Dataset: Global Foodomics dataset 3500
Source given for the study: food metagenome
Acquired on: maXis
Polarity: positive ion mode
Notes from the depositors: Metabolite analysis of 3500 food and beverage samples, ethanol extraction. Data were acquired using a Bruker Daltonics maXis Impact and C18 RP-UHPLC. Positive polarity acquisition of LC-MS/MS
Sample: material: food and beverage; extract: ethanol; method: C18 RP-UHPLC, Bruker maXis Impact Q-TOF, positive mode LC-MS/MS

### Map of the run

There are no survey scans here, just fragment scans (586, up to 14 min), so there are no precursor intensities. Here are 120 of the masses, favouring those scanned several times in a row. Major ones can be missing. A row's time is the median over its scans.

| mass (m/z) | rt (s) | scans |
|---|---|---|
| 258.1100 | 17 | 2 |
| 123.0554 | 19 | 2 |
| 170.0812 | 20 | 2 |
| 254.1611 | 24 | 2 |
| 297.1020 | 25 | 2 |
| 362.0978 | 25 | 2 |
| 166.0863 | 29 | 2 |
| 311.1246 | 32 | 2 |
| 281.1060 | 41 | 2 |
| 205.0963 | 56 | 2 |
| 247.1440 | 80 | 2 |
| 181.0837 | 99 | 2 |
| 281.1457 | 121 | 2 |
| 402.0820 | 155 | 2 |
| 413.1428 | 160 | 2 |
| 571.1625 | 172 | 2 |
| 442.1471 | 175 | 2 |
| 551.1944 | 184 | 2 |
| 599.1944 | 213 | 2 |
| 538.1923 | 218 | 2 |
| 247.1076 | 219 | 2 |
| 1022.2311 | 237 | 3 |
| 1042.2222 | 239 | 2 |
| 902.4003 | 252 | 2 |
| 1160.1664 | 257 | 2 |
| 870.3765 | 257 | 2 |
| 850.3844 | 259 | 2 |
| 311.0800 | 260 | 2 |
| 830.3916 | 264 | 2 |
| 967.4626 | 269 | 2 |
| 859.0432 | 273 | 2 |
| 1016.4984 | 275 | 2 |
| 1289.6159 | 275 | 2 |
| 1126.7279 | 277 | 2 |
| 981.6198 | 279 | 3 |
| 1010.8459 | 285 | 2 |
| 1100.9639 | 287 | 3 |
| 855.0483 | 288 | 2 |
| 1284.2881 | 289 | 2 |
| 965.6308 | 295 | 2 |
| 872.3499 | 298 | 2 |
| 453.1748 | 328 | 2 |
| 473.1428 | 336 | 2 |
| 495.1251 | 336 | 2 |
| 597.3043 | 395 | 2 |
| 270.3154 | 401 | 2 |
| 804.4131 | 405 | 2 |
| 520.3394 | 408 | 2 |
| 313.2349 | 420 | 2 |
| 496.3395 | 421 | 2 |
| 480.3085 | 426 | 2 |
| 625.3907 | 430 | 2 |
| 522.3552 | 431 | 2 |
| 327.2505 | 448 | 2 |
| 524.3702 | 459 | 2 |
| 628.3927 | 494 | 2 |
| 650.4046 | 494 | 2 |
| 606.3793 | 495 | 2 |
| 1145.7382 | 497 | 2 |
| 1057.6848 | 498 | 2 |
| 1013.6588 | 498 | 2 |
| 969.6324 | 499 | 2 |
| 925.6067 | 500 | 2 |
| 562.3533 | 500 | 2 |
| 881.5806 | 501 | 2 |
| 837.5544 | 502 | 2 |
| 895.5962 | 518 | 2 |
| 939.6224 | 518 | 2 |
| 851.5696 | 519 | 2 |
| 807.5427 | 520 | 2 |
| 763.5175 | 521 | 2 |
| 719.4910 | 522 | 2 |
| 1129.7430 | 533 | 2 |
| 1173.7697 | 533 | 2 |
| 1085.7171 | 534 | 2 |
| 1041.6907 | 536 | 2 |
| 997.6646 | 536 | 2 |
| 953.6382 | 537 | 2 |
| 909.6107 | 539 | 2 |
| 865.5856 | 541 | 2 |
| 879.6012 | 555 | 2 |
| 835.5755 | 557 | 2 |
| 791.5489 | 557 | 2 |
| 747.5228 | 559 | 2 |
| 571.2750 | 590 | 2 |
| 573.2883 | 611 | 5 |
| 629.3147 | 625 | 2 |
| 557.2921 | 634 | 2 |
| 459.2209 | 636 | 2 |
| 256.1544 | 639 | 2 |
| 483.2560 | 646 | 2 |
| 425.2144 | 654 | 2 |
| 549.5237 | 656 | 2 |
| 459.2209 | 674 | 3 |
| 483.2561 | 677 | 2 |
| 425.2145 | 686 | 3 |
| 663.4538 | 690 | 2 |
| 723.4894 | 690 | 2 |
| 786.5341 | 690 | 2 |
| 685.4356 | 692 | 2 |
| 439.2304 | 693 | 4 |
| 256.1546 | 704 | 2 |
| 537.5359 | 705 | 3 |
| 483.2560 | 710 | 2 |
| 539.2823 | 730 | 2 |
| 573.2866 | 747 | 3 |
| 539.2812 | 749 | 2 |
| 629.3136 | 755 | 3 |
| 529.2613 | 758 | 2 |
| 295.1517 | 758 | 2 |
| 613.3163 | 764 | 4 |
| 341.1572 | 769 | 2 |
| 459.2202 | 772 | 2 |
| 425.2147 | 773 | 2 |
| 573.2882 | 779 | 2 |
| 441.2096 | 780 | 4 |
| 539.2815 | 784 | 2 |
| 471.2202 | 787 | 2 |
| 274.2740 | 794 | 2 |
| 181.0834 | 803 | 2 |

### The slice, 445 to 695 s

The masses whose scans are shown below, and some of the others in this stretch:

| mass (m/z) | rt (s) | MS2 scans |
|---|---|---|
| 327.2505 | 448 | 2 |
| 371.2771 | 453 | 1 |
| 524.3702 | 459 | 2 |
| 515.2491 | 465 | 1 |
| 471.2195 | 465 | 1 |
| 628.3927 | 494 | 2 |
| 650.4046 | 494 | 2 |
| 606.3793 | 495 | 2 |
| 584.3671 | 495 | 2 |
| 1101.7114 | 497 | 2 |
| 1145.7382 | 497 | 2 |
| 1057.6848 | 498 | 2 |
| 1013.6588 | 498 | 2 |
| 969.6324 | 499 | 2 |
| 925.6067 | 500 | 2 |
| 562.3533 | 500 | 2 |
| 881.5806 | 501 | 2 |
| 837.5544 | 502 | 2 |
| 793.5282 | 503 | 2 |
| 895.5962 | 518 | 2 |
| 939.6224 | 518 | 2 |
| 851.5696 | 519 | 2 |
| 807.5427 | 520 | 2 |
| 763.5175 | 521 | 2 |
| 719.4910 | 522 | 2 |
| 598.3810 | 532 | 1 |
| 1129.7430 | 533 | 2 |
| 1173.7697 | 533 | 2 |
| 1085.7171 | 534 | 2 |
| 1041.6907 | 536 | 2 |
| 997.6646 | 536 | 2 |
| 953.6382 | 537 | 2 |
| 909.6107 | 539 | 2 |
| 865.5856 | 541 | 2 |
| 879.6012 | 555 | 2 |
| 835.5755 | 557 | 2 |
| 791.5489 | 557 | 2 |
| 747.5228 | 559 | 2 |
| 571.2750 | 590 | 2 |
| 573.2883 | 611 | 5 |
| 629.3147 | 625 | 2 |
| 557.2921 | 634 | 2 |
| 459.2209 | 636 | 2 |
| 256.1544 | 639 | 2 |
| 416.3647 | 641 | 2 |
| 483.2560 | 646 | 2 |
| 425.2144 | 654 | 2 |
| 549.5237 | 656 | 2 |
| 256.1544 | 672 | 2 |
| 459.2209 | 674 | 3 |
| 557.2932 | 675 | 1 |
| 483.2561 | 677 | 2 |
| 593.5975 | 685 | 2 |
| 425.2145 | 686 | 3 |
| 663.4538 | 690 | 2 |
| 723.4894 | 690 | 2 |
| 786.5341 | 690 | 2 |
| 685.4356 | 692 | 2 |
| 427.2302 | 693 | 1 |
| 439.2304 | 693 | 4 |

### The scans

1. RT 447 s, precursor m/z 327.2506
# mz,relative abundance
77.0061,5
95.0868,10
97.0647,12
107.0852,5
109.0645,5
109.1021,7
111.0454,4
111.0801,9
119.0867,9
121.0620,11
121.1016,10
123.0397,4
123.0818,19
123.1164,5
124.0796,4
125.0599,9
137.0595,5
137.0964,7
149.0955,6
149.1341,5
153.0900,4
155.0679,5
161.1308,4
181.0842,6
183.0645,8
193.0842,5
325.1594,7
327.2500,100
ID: Low-mass fragments fit 125.0599 C7H9O2+, 121.1016 C9H13+, 107.0852 C8H11+, 97.0647 C6H9O+.

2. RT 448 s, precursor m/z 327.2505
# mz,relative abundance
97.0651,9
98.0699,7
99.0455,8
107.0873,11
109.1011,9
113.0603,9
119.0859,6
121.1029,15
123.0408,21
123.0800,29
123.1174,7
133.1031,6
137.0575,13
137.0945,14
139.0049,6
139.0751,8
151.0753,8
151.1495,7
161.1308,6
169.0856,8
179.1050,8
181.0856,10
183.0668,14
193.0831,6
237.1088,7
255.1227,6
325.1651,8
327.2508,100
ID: Low-mass fragments fit 123.1174 C9H15+, 119.0859 C9H11+, 113.0603 C6H9O2+, 109.1011 C8H13+, 97.0651 C6H9O+.

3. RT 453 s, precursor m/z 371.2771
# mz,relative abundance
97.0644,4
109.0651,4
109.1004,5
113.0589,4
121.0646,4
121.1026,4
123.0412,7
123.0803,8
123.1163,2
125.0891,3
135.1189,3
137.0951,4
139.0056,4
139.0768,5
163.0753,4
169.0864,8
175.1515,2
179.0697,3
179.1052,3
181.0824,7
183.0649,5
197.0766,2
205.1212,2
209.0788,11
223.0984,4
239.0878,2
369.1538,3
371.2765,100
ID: Low-mass fragments fit 169.0864 C9H13O3+, 121.0646 C8H9O+, 109.0651 C7H9O+.

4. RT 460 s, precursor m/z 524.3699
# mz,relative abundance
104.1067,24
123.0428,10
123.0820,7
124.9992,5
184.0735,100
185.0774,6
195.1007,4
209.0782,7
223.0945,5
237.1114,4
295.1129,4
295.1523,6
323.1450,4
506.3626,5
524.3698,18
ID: lysophosphatidylcholine; LPC 18:0; C26H54NO7P; [M+H]+.
Annotated peaks: m/z 104.1067 C5H14NO+; m/z 124.9992 C2H6O4P+; m/z 184.0735 C5H15NO4P+; m/z 506.3626 C26H53NO6P+ loss of H2O; m/z 524.3698 C26H55NO7P+ (precursor)

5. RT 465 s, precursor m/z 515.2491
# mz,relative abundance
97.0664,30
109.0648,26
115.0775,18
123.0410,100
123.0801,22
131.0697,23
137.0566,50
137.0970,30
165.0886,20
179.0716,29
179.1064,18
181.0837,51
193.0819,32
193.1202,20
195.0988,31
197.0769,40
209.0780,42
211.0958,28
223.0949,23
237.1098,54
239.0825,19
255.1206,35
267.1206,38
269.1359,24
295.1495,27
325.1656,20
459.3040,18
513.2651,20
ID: Low-mass fragments fit 109.0648 C7H9O+.

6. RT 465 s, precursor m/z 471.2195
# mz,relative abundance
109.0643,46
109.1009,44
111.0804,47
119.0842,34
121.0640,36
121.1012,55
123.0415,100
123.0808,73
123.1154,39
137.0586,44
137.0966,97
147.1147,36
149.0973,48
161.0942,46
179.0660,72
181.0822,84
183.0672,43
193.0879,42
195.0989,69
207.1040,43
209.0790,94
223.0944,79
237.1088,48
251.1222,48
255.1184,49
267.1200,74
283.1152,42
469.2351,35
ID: Mass differences fit C12H20O10 to 147.1147. Low-mass fragments fit 137.0966 C9H13O+, 121.1012 C9H13+, 111.0804 C7H11O+, 109.1009 C8H13+.

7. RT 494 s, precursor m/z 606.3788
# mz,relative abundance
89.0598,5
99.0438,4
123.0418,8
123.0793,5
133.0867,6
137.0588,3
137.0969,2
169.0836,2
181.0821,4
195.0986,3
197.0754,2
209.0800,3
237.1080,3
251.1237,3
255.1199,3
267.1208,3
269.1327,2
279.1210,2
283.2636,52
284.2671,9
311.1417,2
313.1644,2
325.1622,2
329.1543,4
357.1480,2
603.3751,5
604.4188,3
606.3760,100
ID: Low-mass fragments fit 133.0867 C6H13O3+, 89.0598 C4H9O2+.

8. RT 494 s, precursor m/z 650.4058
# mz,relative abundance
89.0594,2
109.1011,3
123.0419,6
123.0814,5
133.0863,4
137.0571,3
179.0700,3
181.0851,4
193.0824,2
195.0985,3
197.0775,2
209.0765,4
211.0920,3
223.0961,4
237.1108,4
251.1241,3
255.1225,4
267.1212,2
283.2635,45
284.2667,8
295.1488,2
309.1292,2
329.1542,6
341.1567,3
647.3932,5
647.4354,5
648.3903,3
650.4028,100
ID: Low-mass fragments fit 133.0863 C6H13O3+, 109.1011 C8H13+.

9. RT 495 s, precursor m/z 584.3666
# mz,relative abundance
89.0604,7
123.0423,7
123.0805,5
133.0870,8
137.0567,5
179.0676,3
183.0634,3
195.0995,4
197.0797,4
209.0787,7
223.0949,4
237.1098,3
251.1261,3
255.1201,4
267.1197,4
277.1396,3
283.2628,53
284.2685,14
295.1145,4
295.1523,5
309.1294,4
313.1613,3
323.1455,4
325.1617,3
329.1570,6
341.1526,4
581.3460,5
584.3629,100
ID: Low-mass fragments fit 89.0604 C4H9O2+.

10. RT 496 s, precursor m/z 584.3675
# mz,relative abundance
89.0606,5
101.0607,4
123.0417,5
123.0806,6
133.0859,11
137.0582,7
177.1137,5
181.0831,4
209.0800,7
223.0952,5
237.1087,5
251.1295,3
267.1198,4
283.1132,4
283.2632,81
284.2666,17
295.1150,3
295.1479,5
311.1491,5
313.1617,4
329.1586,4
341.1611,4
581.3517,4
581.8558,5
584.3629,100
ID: Low-mass fragments fit 133.0859 C6H13O3+.

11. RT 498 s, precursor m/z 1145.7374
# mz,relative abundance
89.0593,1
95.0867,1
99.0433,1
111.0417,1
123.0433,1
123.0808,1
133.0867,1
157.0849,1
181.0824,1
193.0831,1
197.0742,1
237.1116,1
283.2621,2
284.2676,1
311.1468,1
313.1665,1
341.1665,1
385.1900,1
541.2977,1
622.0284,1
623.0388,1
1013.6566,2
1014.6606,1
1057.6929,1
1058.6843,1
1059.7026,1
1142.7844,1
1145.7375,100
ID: Low-mass fragments fit 133.0867 C6H13O3+, 89.0593 C4H9O2+. Often a marker: 133.0867 (polyethylene glycol unit), 89.0593 (polyethylene glycol unit); isomers are possible.

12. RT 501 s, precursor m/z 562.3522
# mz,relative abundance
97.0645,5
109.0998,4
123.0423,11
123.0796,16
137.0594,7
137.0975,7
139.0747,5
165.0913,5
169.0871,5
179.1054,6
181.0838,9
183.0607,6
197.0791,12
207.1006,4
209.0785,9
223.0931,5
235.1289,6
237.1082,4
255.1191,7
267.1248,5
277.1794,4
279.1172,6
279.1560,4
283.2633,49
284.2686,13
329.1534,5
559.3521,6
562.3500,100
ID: Low-mass fragments fit 97.0645 C6H9O+.

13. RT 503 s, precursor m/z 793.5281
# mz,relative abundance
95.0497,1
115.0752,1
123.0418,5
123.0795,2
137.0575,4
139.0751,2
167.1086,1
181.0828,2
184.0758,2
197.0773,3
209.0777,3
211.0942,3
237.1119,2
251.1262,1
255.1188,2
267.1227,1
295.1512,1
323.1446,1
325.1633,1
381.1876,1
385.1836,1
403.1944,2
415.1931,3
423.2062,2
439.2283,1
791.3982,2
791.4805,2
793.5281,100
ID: Low-mass fragments fit 115.0752 C6H11O2+, 95.0497 C6H7O+.

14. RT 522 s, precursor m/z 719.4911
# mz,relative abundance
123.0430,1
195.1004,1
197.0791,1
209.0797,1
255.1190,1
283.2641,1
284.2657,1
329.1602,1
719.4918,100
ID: Tentative composition C36H72NaO12+. Another ion of the same compound would help confirm this.
Annotated peaks: m/z 195.1004 C9H16NaO3+; m/z 197.0791 C8H14NaO4+; m/z 283.2641 C18H35O2+; m/z 329.1602 C16H25O7+; m/z 719.4918 C36H72NaO12+ (precursor)

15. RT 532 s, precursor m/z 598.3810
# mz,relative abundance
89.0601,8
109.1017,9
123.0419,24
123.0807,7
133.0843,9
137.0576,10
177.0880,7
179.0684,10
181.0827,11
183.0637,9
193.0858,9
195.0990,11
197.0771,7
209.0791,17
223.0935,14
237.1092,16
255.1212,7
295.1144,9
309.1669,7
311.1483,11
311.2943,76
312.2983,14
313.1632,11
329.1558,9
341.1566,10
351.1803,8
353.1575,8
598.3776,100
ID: Low-mass fragments fit 109.1017 C8H13+, 89.0601 C4H9O2+.

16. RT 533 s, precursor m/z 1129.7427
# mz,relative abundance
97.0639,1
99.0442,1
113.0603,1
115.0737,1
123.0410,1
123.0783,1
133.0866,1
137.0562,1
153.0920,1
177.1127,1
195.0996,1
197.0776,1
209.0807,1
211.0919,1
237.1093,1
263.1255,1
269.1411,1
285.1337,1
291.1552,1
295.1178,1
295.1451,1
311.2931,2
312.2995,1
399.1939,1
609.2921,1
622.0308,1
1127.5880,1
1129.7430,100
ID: Low-mass fragments fit 133.0866 C6H13O3+, 113.0603 C6H9O2+, 99.0442 C5H7O2+. Often a marker: 133.0866 (polyethylene glycol unit); isomers are possible.

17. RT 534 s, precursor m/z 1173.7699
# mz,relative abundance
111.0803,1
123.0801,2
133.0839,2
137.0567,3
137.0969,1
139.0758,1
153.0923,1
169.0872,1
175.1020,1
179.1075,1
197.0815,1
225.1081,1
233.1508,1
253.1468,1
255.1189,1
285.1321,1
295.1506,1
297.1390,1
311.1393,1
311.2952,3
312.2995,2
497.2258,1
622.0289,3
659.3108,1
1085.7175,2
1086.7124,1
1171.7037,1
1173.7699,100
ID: Low-mass fragments fit 139.0758 C8H11O2+, 137.0969 C9H13O+, 111.0803 C7H11O+.

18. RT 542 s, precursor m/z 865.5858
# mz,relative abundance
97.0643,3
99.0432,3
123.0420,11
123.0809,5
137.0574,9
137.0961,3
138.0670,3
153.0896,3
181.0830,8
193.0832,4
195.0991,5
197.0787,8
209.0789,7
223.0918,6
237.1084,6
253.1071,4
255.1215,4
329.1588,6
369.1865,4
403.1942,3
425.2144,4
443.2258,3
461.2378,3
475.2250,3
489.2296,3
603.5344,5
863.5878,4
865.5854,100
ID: Low-mass fragments fit 137.0961 C9H13O+.

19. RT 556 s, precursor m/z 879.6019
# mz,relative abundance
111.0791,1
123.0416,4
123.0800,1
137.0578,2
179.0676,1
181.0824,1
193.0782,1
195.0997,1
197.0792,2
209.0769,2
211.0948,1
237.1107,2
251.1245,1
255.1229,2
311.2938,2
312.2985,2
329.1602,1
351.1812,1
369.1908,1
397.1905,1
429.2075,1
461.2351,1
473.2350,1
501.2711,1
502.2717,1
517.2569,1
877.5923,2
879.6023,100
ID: Tentative composition C46H88N4NaO6S2+. Another ion of the same compound would help confirm this.
Annotated peaks: m/z 137.0578 C6H10NaO2+; m/z 193.0782 C8H14N2NaS+; m/z 209.0769 C6H13N2O6+; m/z 879.6023 C46H88N4NaO6S2+ (precursor)

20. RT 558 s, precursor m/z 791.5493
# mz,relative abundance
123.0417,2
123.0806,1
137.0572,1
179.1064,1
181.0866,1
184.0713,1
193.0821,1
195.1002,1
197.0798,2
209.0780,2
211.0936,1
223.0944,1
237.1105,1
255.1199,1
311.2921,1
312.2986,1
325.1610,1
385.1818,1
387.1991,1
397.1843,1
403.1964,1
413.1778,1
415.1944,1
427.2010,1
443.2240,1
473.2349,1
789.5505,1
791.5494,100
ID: Not annotated.

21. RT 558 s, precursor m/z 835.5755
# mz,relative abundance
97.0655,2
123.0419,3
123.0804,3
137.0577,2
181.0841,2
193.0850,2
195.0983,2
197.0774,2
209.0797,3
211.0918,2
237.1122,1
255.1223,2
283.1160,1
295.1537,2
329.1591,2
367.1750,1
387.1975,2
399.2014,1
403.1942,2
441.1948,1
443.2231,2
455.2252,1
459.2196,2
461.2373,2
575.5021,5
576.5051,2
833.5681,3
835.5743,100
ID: Low-mass fragments fit 97.0655 C6H9O+.

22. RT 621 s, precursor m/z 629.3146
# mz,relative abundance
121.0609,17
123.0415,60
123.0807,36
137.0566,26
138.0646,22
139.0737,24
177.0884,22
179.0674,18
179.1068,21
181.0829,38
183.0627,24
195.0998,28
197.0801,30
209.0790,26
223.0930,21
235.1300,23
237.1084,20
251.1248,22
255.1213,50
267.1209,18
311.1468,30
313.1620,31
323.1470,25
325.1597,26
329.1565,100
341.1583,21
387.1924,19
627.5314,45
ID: Unassigned.

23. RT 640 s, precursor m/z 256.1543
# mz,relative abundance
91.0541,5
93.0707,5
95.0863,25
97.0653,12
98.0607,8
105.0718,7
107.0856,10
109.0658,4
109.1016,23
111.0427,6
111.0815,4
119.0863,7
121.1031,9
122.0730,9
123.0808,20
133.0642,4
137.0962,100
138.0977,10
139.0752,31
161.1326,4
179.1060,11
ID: Ion formula C13H22NO4+; adduct and structure open.
Annotated peaks: m/z 91.0541 C7H7+; m/z 93.0707 C7H9+; m/z 95.0863 C7H11+; m/z 97.0653 C6H9O+; m/z 98.0607 C5H8NO+; m/z 107.0856 C8H11+; m/z 109.0658 C7H9O+; m/z 109.1016 C8H13+; m/z 111.0815 C7H11O+; m/z 119.0863 C9H11+; m/z 133.0642 C9H9O+; m/z 137.0962 C9H13O+; m/z 139.0752 C8H11O2+; m/z 161.1326 C12H17+ loss of CH5NO4; m/z 179.1060 C11H15O2+ loss of C2H7NO2

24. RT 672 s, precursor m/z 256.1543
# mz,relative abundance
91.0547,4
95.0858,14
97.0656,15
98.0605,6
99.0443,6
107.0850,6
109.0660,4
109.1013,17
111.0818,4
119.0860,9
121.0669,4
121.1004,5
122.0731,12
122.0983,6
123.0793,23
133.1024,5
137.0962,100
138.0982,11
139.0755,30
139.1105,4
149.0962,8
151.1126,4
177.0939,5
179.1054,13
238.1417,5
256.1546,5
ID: Ion formula C13H22NO4+; adduct and structure open.
Annotated peaks: m/z 91.0547 C7H7+; m/z 95.0858 C7H11+; m/z 97.0656 C6H9O+; m/z 98.0605 C5H8NO+; m/z 99.0443 C5H7O2+; m/z 107.0850 C8H11+; m/z 109.0660 C7H9O+; m/z 109.1013 C8H13+; m/z 119.0860 C9H11+; m/z 121.1004 C9H13+; m/z 122.0731 C8H10O+•; m/z 137.0962 C9H13O+; m/z 139.0755 C8H11O2+; m/z 149.0962 C10H13O+; m/z 151.1126 C10H15O+; m/z 256.1546 C13H22NO4+ (precursor)

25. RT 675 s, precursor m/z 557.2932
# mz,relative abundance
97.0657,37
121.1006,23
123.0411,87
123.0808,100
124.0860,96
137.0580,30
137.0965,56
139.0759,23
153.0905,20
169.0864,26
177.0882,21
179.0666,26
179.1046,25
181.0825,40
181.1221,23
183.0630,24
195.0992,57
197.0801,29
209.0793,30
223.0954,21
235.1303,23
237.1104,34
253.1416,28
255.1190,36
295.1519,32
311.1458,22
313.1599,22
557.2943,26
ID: Low-mass fragments fit 169.0864 C9H13O3+, 139.0759 C8H11O2+, 137.0965 C9H13O+.

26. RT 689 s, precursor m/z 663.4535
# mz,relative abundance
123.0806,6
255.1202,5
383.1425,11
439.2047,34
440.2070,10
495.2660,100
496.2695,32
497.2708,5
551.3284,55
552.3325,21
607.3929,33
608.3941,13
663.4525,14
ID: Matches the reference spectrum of Tris(2,4-di-tert-butylphenyl)phosphate. Formula C42H63O4P, ion [M+H]+, structure CC(C)(C)c1ccc(OP(=O)(Oc2ccc(C(C)(C)C)cc2C(C)(C)C)Oc2ccc(C(C)(C)C)cc2C(C)(C)C)c(C(C)(C)C)c1.
Annotated peaks: m/z 383.1425 C22H24O4P+; m/z 439.2047 C26H32O4P+; m/z 495.2660 C30H40O4P+; m/z 551.3284 C34H48O4P+; m/z 607.3929 C38H56O4P+ loss of C4H8; m/z 663.4525 C42H64O4P+ (precursor)

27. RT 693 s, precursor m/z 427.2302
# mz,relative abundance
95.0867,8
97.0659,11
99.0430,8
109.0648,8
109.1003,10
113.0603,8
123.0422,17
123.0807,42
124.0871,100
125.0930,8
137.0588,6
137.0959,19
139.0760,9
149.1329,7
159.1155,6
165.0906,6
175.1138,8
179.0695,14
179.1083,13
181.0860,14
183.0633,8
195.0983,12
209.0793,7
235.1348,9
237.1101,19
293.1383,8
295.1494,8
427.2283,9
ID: Tentative composition C20H36NaO8+. This spectrum alone may not be enough to confirm it.

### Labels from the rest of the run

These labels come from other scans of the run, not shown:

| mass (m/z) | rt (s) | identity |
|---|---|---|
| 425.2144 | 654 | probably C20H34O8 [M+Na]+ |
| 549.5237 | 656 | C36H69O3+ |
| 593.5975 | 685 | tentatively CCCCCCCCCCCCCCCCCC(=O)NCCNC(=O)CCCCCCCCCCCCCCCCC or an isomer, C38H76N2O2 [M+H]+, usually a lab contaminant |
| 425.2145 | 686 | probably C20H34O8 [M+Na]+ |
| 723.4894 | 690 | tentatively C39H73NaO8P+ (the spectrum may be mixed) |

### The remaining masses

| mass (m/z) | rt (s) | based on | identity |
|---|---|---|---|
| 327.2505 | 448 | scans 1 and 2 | unknown |
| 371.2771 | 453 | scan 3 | unknown |
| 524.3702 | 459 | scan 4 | LPC 18:0, C26H54NO7P [M+H]+ |
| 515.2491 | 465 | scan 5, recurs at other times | unknown (perhaps background, or a peak's tail) |
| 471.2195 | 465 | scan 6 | unknown |
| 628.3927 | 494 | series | likely a PEG-type polymer or detergent, one of a series 44.026 Da apart in neutral mass |
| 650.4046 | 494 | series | likely a PEG-type polymer or detergent, one of a series 44.026 Da apart in neutral mass |
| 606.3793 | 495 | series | likely a PEG-type polymer or detergent, one of a series 44.026 Da apart in neutral mass |
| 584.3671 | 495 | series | likely a PEG-type polymer or detergent, one of a series 44.026 Da apart in neutral mass |
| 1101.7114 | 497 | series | likely a PEG-type polymer or detergent, one of a series 44.026 Da apart in neutral mass |
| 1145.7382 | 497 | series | likely a PEG-type polymer or detergent, one of a series 44.026 Da apart in neutral mass |
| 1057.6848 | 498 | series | likely a PEG-type polymer or detergent, one of a series 44.026 Da apart in neutral mass |
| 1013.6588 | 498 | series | likely a PEG-type polymer or detergent, one of a series 44.026 Da apart in neutral mass |
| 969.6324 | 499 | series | likely a PEG-type polymer or detergent, one of a series 44.026 Da apart in neutral mass |
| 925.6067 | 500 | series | likely a PEG-type polymer or detergent, one of a series 44.026 Da apart in neutral mass |
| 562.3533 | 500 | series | likely a PEG-type polymer or detergent, one of a series 44.026 Da apart in neutral mass |
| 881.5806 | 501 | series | likely a PEG-type polymer or detergent, one of a series 44.026 Da apart in neutral mass |
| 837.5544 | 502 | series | likely a PEG-type polymer or detergent, one of a series 44.026 Da apart in neutral mass |
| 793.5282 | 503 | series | likely a PEG-type polymer or detergent, one of a series 44.026 Da apart in neutral mass |
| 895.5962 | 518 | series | likely a PEG-type polymer or detergent, one of a series 44.026 Da apart in neutral mass |
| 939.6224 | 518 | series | likely a PEG-type polymer or detergent, one of a series 44.026 Da apart in neutral mass |
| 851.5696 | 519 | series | likely a PEG-type polymer or detergent, one of a series 44.026 Da apart in neutral mass |
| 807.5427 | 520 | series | likely a PEG-type polymer or detergent, one of a series 44.026 Da apart in neutral mass |
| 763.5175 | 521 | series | likely a PEG-type polymer or detergent, one of a series 44.026 Da apart in neutral mass |
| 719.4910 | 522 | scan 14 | tentatively C36H72NaO12+, in a PEG-type series, so probably a contaminant |
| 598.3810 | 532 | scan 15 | unknown |
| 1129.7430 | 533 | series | likely a PEG-type polymer or detergent, one of a series 44.026 Da apart in neutral mass |
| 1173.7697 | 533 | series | likely a PEG-type polymer or detergent, one of a series 44.026 Da apart in neutral mass |
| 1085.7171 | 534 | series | likely a PEG-type polymer or detergent, one of a series 44.026 Da apart in neutral mass |
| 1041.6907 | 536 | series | likely a PEG-type polymer or detergent, one of a series 44.026 Da apart in neutral mass |
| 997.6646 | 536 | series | likely a PEG-type polymer or detergent, one of a series 44.026 Da apart in neutral mass |
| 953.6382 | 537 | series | likely a PEG-type polymer or detergent, one of a series 44.026 Da apart in neutral mass |
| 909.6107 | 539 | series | likely a PEG-type polymer or detergent, one of a series 44.026 Da apart in neutral mass |
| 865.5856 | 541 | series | likely a PEG-type polymer or detergent, one of a series 44.026 Da apart in neutral mass |
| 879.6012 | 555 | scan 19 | tentatively C46H88N4NaO6S2+ |
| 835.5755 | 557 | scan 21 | unknown |
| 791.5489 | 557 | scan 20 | unknown |
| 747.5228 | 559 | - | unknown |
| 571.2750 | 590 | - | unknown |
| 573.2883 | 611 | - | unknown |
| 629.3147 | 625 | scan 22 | unknown |
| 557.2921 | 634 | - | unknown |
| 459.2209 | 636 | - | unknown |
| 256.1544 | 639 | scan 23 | C13H22NO4+ |
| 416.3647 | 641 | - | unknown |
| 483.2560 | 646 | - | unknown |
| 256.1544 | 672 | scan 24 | C13H22NO4+ |
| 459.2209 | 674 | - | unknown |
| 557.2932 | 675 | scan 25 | unknown |
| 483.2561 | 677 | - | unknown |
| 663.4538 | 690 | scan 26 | putatively Tris(2,4-di-tert-butylphenyl)phosphate, C42H63O4P [M+H]+, usually a lab contaminant |
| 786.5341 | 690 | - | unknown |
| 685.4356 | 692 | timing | probably [M+Na]+ of the molecule that gives 663.4538 (putatively Tris(2,4-di-tert-butylphenyl)phosphate), usually a lab contaminant |
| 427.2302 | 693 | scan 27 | tentatively C20H36NaO8+ |
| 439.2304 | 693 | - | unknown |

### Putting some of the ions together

- At 690 s, 2 masses probably come from one molecule, putatively Tris(2,4-di-tert-butylphenyl)phosphate (C42H63O4P), usually a lab contaminant: 663.4538 [M+H]+ and 685.4356 [M+Na]+.